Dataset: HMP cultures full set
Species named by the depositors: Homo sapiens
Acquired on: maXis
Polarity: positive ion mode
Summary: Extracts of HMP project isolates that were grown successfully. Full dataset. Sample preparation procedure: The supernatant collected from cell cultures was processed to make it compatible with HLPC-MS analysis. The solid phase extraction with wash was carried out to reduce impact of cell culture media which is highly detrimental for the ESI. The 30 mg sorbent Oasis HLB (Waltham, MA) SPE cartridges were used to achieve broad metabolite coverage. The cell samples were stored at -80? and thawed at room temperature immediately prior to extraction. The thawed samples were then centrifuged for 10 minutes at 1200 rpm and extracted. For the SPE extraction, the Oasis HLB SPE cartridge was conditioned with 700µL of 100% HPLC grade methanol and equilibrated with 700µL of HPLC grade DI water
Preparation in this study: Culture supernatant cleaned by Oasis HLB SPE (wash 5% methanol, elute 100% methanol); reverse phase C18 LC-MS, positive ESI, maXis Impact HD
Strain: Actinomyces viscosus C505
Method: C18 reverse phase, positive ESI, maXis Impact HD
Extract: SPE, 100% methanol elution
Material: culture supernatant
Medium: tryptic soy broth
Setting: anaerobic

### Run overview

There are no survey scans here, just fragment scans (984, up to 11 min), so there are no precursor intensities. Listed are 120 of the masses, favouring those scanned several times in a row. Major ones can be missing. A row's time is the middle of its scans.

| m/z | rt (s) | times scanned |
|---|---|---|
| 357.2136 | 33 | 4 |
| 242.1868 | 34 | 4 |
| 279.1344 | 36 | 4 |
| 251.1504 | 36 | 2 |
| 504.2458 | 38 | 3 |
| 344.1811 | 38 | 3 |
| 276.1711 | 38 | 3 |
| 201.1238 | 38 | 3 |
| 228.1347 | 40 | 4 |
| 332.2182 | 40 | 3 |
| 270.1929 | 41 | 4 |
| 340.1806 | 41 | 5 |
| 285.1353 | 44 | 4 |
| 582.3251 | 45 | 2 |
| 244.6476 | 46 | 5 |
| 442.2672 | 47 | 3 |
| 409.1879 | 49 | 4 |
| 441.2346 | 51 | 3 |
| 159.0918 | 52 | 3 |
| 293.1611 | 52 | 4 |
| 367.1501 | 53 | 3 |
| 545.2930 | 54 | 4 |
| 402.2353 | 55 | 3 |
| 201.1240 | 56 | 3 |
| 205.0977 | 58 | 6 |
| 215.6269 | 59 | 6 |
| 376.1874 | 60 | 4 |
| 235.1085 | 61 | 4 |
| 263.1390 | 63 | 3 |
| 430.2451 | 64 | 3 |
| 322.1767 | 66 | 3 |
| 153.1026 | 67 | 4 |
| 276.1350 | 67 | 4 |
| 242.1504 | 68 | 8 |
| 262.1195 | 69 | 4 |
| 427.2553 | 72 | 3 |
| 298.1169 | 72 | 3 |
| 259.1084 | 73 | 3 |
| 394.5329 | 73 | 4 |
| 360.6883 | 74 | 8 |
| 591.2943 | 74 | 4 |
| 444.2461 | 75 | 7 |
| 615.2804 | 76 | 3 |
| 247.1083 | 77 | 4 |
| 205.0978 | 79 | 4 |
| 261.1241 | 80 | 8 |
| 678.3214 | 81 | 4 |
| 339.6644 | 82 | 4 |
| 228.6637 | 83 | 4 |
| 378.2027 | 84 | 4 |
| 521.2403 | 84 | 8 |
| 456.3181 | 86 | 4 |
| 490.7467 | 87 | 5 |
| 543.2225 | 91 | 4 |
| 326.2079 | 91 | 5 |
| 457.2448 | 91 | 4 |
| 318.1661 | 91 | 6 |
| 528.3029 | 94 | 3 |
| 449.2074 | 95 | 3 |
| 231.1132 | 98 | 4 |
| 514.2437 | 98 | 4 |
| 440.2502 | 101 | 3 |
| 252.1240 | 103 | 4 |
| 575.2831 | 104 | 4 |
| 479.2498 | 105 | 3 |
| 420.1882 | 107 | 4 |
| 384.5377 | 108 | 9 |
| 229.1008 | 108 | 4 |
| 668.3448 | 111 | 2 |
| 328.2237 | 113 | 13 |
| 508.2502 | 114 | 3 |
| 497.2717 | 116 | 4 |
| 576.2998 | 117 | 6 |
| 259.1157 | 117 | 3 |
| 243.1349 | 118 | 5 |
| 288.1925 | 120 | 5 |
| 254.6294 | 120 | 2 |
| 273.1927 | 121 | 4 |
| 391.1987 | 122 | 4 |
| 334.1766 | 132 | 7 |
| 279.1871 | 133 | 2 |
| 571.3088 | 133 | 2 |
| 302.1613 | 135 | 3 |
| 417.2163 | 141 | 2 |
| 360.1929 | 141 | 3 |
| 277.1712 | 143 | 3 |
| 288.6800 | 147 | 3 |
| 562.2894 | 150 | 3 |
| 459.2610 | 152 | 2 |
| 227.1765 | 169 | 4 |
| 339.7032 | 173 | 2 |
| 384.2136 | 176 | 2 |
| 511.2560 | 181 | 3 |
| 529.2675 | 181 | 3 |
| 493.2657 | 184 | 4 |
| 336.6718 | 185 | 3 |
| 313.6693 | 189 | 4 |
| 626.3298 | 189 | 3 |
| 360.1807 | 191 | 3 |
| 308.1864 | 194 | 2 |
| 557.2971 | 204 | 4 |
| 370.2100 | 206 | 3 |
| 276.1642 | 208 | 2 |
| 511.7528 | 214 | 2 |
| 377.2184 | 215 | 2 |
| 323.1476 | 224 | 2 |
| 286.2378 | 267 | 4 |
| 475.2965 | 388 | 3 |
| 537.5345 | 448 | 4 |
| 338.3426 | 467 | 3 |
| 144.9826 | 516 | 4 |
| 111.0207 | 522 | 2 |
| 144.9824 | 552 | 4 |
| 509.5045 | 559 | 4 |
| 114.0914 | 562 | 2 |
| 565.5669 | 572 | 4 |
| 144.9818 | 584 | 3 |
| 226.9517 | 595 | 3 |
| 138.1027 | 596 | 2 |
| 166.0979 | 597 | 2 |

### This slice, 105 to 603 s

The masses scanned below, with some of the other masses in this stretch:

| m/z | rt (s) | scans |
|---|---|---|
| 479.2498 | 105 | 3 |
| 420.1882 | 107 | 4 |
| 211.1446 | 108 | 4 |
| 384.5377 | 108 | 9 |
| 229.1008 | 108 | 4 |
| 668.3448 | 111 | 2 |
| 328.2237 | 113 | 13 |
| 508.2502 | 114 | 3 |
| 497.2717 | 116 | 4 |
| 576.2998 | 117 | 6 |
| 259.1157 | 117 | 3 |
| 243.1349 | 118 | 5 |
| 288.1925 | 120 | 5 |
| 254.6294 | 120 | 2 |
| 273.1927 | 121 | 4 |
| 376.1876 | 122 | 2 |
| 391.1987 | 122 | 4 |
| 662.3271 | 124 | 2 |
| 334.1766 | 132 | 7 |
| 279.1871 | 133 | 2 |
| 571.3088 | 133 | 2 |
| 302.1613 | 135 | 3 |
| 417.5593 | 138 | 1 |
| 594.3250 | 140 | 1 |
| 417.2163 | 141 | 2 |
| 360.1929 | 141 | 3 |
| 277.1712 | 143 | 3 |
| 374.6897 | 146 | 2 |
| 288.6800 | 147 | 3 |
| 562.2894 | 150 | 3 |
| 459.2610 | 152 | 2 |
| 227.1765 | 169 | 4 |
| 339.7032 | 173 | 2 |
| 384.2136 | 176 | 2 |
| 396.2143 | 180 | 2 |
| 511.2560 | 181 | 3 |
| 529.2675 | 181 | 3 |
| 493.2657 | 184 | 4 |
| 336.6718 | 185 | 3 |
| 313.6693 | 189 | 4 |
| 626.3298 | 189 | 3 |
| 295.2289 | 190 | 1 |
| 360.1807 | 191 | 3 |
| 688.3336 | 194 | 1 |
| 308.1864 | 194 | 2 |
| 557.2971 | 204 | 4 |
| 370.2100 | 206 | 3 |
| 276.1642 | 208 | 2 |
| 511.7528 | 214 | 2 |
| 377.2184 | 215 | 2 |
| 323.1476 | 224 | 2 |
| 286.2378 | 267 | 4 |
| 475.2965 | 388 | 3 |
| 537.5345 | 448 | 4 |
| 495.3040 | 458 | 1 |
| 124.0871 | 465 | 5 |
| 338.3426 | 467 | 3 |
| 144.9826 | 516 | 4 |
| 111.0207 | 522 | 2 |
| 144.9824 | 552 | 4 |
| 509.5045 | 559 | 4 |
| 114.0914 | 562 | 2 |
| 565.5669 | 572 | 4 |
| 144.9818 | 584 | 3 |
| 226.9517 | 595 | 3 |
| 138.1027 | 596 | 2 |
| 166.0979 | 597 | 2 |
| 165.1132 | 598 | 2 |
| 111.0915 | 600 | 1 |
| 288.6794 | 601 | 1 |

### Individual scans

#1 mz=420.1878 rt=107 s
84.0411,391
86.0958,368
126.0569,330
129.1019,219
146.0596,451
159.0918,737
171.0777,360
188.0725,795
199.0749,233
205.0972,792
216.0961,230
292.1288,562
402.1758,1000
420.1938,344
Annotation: Neutral losses: H2O to 402.1758. Fragment formulas: 402.1758 C19H24N5O5+, 205.0972 C11H13N2O2+. Likely NC(=O)CCC(N)C(=O)NC(CO)C(=O)NC(Cc1c[nH]c2ccccc12)C(=O)O or a close isomer (C19H25N5O6, [M+H]+). Likely class: Polypeptides.

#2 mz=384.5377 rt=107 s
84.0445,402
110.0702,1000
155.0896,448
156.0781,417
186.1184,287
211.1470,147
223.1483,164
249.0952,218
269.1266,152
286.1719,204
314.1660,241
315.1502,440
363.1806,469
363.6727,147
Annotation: Fragments with one fitting formula: 84.0445 C4H6NO+. Formula: undetermined. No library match.

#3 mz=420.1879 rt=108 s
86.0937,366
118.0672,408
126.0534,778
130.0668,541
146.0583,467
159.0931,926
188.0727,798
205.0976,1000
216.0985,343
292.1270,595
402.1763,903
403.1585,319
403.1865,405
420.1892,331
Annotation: Neutral losses: H2O to 402.1763. C19H26N5O6+; most likely C19H25N5O6 as [M+H]+. No structure assigned.
Candidates for C19H25N5O6 [M+H]+, with the chance of each: NC(=O)CCC(N)C(=O)NC(CO)C(=O)NC(Cc1c[nH]c2ccccc12)C(=O)O: 0.14 | CC(O)C(NC(=O)C(N)CC(N)=O)C(=O)NC(Cc1c[nH]c2ccccc12)C(=O)O: 0.06 | NC(=O)CCC(NC(=O)C(N)CO)C(=O)NC(Cc1c[nH]c2ccccc12)C(=O)O: 0.05 | not listed: 0.75

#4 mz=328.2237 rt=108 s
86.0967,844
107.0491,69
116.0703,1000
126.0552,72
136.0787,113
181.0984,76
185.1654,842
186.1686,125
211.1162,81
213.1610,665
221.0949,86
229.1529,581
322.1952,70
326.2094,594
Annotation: C16H30N3O4+; most likely C16H29N3O4 as [M+H]+. No structure assigned. Likely class: Carboxylic acids and derivatives.
Candidates for C16H29N3O4 [M+H]+, with the chance of each: Val-Leu-Pro, CC(C)CC(NC(=O)C(N)C(C)C)C(=O)N1CCCC1C(=O)O: 0.29 | Val-Ile-Pro, CCC(C)C(NC(=O)C(N)C(C)C)C(=O)N1CCCC1C(=O)O: 0.14 | Ile-Val-Pro, CCC(C)C(N)C(=O)NC(C(=O)N1CCCC1C(=O)O)C(C)C: 0.06 | Leu-Val-Pro, CC(C)CC(N)C(=O)NC(C(=O)N1CCCC1C(=O)O)C(C)C: 0.05 | not listed: 0.46

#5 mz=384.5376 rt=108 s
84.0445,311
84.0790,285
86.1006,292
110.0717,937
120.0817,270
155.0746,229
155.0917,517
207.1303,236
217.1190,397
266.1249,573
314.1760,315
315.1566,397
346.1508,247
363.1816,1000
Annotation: Fragments with one fitting formula: 120.0817 C8H10N+, 84.0445 C4H6NO+. Formula: undetermined. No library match.

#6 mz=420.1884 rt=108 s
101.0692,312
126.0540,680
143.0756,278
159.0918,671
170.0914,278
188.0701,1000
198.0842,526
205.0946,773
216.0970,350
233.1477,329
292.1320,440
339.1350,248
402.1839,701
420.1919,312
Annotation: C19H26N5O6+; most likely C19H25N5O6 as [M+H]+. No structure assigned. A better scan would help confirm this.
Candidates for C19H25N5O6 [M+H]+, with the chance of each: NC(=O)CCC(N)C(=O)NC(CO)C(=O)NC(Cc1c[nH]c2ccccc12)C(=O)O: 0.10 | CC(O)C(NC(=O)C(N)CC(N)=O)C(=O)NC(Cc1c[nH]c2ccccc12)C(=O)O: 0.04 | NC(=O)CCC(NC(=O)C(N)CO)C(=O)NC(Cc1c[nH]c2ccccc12)C(=O)O: 0.04 | not listed: 0.82

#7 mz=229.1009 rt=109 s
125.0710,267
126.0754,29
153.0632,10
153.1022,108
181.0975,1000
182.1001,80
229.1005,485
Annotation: Neutral losses: CH4S to 181.0975. Peaks explained: 181.0975 C9H13N2O2+, 153.1022 C8H13N2O+, 125.0710 C6H9N2O+. [M+H]+ of C10H16N2O2S; a weak lead is cyclo(methionylpropyl), CSCCC1NC(=O)C2CCCN2C1=O or something close to it.

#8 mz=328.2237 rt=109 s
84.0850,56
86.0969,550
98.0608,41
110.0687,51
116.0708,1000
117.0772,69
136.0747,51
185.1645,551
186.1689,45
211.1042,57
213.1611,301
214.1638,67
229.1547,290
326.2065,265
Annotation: Peaks explained: 185.1645 C10H21N2O+, 116.0708 C5H10NO2+, 86.0969 C5H12N+. C16H30N3O4+; most likely C16H29N3O4 as [M+H]+. No structure assigned.
Candidates for C16H29N3O4 [M+H]+, with the chance of each: Ile-Val-Pro, CCC(C)C(N)C(=O)NC(C(=O)N1CCCC1C(=O)O)C(C)C: 0.10 | Val-Ile-Pro, CCC(C)C(NC(=O)C(N)C(C)C)C(=O)N1CCCC1C(=O)O: 0.08 | Leu-Val-Pro, CC(C)CC(N)C(=O)NC(C(=O)N1CCCC1C(=O)O)C(C)C: 0.06 | Val-Leu-Pro, CC(C)CC(NC(=O)C(N)C(C)C)C(=O)N1CCCC1C(=O)O: 0.04 | not listed: 0.72

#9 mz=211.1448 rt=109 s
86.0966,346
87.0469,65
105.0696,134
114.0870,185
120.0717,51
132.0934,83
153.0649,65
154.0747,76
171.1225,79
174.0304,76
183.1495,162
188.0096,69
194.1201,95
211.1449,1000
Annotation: Neutral losses: CO to 183.1495. Assigned ions: 183.1495 C10H19N2O+, 86.0966 C5H12N+. [M+H]+ of C11H18N2O2; a weak lead is Cyclo(proline-leucine), CC(C)CC1NC(=O)C2CCCN2C1=O or something close to it.

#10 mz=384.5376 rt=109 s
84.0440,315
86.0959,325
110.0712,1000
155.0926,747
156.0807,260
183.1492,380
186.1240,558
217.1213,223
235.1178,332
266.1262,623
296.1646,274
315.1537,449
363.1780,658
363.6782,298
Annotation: Fragments with one fitting formula: 156.0807 C11H10N+, 86.0959 C5H12N+, 84.0440 C4H6NO+. Formula: undetermined. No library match.

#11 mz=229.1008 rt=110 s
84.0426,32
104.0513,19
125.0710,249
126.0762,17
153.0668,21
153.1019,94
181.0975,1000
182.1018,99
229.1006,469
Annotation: Neutral losses: CH4S to 181.0975. Fragments: 181.0975 C9H13N2O2+, 125.0710 C6H9N2O+. [M+H]+ of C10H16N2O2S; a weak lead is cyclo(methionylpropyl), CSCCC1NC(=O)C2CCCN2C1=O or something close to it.

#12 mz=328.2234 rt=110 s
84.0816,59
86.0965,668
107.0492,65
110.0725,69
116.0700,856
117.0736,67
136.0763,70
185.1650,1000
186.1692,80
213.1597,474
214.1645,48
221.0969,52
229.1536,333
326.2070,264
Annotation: Fragment formulas: 213.1597 C11H21N2O2+, 185.1650 C10H21N2O+, 116.0700 C5H10NO2+, 86.0965 C5H12N+. C16H30N3O4+; most likely C16H29N3O4 as [M+H]+. No structure assigned. Likely class: Carboxylic acids and derivatives.
Candidates for C16H29N3O4 [M+H]+, with the chance of each: Ile-Val-Pro, CCC(C)C(N)C(=O)NC(C(=O)N1CCCC1C(=O)O)C(C)C: 0.10 | Val-Ile-Pro, CCC(C)C(NC(=O)C(N)C(C)C)C(=O)N1CCCC1C(=O)O: 0.08 | Leu-Val-Pro, CC(C)CC(N)C(=O)NC(C(=O)N1CCCC1C(=O)O)C(C)C: 0.06 | Val-Leu-Pro, CC(C)CC(NC(=O)C(N)C(C)C)C(=O)N1CCCC1C(=O)O: 0.04 | not listed: 0.72

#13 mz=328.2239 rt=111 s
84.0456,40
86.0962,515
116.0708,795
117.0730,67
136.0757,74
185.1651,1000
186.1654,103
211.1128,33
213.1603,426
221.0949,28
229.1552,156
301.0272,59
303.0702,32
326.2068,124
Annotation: C16H30N3O4+; most likely C16H29N3O4 as [M+H]+. No structure assigned. Likely class: Carboxylic acids and derivatives.
Candidates for C16H29N3O4 [M+H]+, with the chance of each: Ile-Val-Pro, CCC(C)C(N)C(=O)NC(C(=O)N1CCCC1C(=O)O)C(C)C: 0.10 | Val-Ile-Pro, CCC(C)C(NC(=O)C(N)C(C)C)C(=O)N1CCCC1C(=O)O: 0.08 | Leu-Val-Pro, CC(C)CC(N)C(=O)NC(C(=O)N1CCCC1C(=O)O)C(C)C: 0.06 | Val-Leu-Pro, CC(C)CC(NC(=O)C(N)C(C)C)C(=O)N1CCCC1C(=O)O: 0.04 | not listed: 0.72

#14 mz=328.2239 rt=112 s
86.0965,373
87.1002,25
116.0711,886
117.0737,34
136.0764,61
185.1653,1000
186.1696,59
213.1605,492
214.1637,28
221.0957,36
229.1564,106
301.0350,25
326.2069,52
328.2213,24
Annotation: Fragment formulas: 213.1605 C11H21N2O2+, 185.1653 C10H21N2O+, 116.0711 C5H10NO2+, 86.0965 C5H12N+. C16H30N3O4+; most likely C16H29N3O4 as [M+H]+. No structure assigned.
Candidates for C16H29N3O4 [M+H]+, with the chance of each: Val-Leu-Pro, CC(C)CC(NC(=O)C(N)C(C)C)C(=O)N1CCCC1C(=O)O: 0.29 | Val-Ile-Pro, CCC(C)C(NC(=O)C(N)C(C)C)C(=O)N1CCCC1C(=O)O: 0.14 | Ile-Val-Pro, CCC(C)C(N)C(=O)NC(C(=O)N1CCCC1C(=O)O)C(C)C: 0.06 | Leu-Val-Pro, CC(C)CC(N)C(=O)NC(C(=O)N1CCCC1C(=O)O)C(C)C: 0.05 | not listed: 0.46

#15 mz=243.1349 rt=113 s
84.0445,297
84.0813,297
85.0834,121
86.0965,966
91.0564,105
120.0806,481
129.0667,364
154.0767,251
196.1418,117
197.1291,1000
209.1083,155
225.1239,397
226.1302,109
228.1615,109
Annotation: Neutral losses: H2O to 225.1239, CH2O2 to 197.1291. Assigned ions: 225.1239 C11H17N2O3+, 197.1291 C10H17N2O2+, 120.0806 C8H10N+, 86.0965 C5H12N+. C11H19N2O4+; most likely C11H18N2O4 as [M+H]+. No structure assigned. Likely class: Carboxylic acids and derivatives.
Candidates for C11H18N2O4 [M+H]+, with the chance of each: PyroglutamylIsoleucine, CCC(C)C(NC(=O)C1CCC(=O)N1)C(=O)O: 0.10 | Pyroglutamylleucine, CC(C)CC(NC(=O)C1CCC(=O)N1)C(=O)O: 0.09 | not listed: 0.81

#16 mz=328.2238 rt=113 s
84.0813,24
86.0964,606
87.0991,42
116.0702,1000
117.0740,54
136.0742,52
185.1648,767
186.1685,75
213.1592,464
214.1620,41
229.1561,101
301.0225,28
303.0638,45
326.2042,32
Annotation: C16H30N3O4+; most likely C16H29N3O4 as [M+H]+. No structure assigned.
Candidates for C16H29N3O4 [M+H]+, with the chance of each: Ile-Val-Pro, CCC(C)C(N)C(=O)NC(C(=O)N1CCCC1C(=O)O)C(C)C: 0.10 | Val-Ile-Pro, CCC(C)C(NC(=O)C(N)C(C)C)C(=O)N1CCCC1C(=O)O: 0.08 | Leu-Val-Pro, CC(C)CC(N)C(=O)NC(C(=O)N1CCCC1C(=O)O)C(C)C: 0.06 | Val-Leu-Pro, CC(C)CC(NC(=O)C(N)C(C)C)C(=O)N1CCCC1C(=O)O: 0.04 | not listed: 0.72

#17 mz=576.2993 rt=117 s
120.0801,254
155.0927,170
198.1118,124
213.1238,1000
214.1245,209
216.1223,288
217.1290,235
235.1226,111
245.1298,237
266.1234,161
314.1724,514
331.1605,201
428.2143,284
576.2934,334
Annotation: Ion formula probably C28H42N5O8+. A better scan would help confirm this.

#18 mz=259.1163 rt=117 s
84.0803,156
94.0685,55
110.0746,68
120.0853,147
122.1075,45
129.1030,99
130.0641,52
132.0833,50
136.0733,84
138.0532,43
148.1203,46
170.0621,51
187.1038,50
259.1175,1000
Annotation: Ion formula probably C11H16N4NaO2+.

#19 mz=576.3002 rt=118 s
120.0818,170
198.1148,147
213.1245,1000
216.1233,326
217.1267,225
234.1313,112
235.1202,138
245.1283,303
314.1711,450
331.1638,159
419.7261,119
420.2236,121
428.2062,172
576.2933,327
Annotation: Ion formula probably C28H42N5O8+. A better scan would help confirm this.

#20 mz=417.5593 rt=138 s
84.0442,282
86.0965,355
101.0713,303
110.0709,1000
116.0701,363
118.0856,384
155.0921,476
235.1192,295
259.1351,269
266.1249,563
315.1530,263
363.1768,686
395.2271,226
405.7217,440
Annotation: Fragments with one fitting formula: 118.0856 C5H12NO2+, 116.0701 C5H10NO2+, 101.0713 C4H9N2O+, 86.0965 C5H12N+, 84.0442 C4H6NO+. Formula: undetermined. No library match.

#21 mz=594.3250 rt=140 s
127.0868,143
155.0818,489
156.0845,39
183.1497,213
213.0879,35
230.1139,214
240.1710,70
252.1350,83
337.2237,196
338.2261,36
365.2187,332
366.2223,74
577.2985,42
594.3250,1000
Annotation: [M+H]+ of C27H43N7O8; a weak lead is CCC(C)C(NC(=O)C1CCCN1C(=O)CNC(=O)C1CCCN1)C(=O)N1CCCC1C(=O)NC(CC(N)=O)C(=O)O or something close to it.

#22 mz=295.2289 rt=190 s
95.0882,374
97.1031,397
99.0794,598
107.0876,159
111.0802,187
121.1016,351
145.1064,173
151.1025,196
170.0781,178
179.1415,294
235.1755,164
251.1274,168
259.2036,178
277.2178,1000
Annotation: Neutral losses: H2O to 277.2178. Fragments with one fitting formula: 121.1016 C9H13+. Formula: undetermined. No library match.

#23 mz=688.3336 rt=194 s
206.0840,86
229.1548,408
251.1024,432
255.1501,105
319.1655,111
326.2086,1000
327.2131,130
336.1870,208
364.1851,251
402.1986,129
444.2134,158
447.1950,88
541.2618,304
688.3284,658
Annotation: Formula: undetermined. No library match.

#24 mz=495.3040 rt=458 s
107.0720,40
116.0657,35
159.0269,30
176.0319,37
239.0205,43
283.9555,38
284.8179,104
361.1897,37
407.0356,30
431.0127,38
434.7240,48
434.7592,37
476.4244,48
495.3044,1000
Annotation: Ion formula C29H45NaO3P+; adduct and structure open. This ion alone may not settle the call.

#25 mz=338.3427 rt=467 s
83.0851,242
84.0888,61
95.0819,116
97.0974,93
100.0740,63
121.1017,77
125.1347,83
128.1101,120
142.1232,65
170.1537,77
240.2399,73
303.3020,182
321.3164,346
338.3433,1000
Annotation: Neutral losses: NH3 to 321.3164. Likely the lipid FA 22:1 amide (C22H43NO, [M+H]+).

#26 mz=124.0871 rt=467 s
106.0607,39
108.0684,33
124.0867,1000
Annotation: C6H10N3+; most likely C6H9N3 as [M+H]+. No structure assigned.

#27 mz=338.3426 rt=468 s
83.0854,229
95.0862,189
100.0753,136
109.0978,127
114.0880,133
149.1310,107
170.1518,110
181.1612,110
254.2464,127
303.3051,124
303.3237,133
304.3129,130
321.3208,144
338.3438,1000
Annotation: Neutral losses: H2O + NH3 to 303.3051. Ion formula probably C22H44NO+.

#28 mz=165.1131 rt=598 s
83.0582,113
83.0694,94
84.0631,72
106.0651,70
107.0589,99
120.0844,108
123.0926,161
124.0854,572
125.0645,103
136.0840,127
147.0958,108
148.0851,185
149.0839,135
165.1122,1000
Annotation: Ion formula probably C8H13N4+.

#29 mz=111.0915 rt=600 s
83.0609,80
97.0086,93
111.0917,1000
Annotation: Neutral losses: C2H4 to 83.0609. Ion formula C6H11N2+; adduct and structure open. A better scan would help confirm this.

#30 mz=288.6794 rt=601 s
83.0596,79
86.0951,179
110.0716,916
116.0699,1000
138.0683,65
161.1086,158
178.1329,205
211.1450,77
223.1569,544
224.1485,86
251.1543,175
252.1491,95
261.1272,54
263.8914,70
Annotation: Formula: undetermined. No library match.

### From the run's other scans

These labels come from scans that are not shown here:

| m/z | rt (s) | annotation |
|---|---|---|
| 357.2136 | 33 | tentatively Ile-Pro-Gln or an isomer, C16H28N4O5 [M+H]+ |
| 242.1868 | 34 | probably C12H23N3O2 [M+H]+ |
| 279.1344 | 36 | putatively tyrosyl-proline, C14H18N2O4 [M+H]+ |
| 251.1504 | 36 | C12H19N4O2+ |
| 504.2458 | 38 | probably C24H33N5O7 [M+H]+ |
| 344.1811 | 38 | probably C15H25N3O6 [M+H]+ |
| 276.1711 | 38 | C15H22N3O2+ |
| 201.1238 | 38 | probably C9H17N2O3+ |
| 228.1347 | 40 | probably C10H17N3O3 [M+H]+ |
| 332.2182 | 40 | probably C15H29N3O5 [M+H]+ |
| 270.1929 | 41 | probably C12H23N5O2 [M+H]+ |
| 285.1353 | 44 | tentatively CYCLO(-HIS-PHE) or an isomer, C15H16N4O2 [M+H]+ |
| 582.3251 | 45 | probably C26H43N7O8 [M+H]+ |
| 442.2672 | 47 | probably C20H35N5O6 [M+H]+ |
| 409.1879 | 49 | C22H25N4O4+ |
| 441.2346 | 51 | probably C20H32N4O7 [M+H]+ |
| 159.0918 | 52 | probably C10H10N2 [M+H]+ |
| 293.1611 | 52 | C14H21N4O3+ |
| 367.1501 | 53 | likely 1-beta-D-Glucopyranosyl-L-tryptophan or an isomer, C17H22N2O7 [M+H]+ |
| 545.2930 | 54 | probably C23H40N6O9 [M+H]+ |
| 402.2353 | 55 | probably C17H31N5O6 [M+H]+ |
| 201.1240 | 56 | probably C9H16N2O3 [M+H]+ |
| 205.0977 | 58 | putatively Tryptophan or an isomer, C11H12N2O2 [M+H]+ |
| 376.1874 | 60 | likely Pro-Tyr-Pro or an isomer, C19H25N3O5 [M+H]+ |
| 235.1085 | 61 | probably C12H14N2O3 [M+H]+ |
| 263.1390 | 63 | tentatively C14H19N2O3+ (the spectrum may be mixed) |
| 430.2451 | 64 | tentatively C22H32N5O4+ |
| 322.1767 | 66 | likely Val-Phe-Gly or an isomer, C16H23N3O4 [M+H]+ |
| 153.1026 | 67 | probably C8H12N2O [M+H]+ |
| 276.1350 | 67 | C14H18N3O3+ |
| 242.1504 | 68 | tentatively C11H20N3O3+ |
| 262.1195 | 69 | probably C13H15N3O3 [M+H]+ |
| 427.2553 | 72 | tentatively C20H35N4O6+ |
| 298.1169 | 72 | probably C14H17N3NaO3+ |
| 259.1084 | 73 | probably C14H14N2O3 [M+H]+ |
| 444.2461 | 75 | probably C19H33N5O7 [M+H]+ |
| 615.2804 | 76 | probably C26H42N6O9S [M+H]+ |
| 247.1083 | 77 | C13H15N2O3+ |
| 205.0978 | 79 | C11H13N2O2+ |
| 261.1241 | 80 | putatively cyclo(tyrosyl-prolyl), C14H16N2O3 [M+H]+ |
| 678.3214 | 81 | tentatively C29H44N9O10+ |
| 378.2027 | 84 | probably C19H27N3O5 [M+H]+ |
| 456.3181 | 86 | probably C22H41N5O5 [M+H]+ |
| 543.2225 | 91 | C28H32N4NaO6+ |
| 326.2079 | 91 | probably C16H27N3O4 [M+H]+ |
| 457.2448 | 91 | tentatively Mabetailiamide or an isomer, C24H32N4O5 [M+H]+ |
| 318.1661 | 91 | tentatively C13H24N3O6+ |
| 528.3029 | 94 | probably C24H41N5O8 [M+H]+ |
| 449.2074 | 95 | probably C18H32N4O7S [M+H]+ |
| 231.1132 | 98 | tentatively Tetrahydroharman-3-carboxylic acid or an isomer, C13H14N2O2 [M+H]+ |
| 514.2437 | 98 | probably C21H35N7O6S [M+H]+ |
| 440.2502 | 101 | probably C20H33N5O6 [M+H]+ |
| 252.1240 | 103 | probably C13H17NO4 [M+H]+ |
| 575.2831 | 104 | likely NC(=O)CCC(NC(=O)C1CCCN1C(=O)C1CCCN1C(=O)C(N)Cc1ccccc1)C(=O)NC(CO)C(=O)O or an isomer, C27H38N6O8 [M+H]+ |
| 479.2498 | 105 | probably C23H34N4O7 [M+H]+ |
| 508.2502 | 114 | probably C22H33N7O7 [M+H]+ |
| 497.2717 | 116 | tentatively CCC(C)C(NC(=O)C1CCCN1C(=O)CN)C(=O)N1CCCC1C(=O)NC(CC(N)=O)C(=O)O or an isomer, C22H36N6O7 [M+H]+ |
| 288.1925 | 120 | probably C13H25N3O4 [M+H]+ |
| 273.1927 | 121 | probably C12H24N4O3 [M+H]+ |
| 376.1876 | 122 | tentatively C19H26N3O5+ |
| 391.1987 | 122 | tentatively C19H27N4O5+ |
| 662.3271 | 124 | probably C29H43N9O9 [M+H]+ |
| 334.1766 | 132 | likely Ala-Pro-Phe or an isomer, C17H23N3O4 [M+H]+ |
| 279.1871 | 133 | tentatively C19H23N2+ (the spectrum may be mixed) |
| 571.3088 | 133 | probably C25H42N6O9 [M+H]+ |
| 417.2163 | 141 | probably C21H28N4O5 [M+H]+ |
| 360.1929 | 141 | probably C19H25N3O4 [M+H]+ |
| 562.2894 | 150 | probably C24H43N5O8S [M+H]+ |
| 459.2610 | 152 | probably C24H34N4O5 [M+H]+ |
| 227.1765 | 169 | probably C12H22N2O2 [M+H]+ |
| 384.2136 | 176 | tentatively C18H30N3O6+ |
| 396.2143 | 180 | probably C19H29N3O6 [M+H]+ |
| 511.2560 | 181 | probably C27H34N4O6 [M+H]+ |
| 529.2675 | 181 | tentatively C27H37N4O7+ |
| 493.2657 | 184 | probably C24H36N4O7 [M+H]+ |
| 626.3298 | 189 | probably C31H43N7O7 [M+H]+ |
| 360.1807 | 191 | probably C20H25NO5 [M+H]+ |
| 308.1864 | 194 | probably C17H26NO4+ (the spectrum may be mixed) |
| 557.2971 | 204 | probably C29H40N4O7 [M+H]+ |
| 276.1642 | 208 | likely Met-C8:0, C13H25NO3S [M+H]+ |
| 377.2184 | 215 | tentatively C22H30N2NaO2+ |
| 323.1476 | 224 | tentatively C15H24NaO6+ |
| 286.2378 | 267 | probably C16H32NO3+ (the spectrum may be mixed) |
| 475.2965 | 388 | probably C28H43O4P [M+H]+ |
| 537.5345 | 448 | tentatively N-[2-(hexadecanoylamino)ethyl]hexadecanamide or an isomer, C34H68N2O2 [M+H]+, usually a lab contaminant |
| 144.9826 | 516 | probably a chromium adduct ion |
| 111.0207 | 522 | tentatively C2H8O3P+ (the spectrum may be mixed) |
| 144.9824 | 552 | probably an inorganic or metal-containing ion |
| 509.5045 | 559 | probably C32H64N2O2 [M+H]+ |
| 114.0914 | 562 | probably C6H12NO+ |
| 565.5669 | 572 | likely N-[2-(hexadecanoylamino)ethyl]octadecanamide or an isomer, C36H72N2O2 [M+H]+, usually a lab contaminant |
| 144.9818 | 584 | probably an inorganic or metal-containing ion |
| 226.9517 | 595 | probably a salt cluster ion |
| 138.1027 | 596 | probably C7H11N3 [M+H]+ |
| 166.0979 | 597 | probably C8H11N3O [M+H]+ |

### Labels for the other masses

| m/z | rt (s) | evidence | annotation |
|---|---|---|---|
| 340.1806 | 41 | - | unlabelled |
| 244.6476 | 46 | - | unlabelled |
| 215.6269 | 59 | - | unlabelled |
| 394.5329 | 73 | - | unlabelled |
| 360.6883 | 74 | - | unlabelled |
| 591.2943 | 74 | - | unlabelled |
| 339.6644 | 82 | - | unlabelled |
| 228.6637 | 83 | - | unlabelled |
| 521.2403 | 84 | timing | probably [2M+H]+ of the molecule that gives 261.1241 (putatively cyclo(tyrosyl-prolyl)) |
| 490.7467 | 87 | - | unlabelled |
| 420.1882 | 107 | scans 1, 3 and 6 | likely NC(=O)CCC(N)C(=O)NC(CO)C(=O)NC(Cc1c[nH]c2ccccc12)C(=O)O or an isomer, C19H25N5O6 [M+H]+ |
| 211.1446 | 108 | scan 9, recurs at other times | tentatively Cyclo(proline-leucine) or an isomer, C11H18N2O2 [M+H]+ (perhaps background, or a peak's tail) |
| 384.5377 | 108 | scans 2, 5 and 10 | unlabelled |
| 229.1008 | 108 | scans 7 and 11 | tentatively cyclo(methionylpropyl) or an isomer, C10H16N2O2S [M+H]+ |
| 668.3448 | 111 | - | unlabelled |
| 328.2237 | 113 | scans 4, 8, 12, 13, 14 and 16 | probably C16H29N3O4 [M+H]+ |
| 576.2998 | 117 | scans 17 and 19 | tentatively C28H42N5O8+ |
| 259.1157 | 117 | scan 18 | tentatively C11H16N4NaO2+ |
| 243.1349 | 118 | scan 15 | probably C11H18N2O4 [M+H]+ |
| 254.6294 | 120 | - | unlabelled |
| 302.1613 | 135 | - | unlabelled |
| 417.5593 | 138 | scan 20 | unlabelled |
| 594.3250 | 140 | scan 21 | tentatively CCC(C)C(NC(=O)C1CCCN1C(=O)CNC(=O)C1CCCN1)C(=O)N1CCCC1C(=O)NC(CC(N)=O)C(=O)O or an isomer, C27H43N7O8 [M+H]+ |
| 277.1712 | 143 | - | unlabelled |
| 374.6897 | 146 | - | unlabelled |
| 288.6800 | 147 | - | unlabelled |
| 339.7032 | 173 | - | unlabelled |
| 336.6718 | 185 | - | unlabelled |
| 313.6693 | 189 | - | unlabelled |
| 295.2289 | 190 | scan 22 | unlabelled |
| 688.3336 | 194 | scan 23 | unlabelled |
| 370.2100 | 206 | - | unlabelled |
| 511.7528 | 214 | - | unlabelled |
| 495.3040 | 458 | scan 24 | probably C29H45NaO3P+ |
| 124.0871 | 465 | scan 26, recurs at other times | probably C6H9N3 [M+H]+ (perhaps background, or a peak's tail) |
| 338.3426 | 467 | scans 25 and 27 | likely FA 22:1 amide, C22H43NO [M+H]+, usually a lab contaminant |
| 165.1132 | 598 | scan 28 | tentatively C8H13N4+ |
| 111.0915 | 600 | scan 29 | probably C6H11N2+ |
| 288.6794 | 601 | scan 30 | unlabelled |

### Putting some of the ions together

- At 80 s, 2 masses probably come from one molecule, putatively cyclo(tyrosyl-prolyl) (C14H16N2O3): 261.1241 [M+H]+ and 521.2403 [2M+H]+.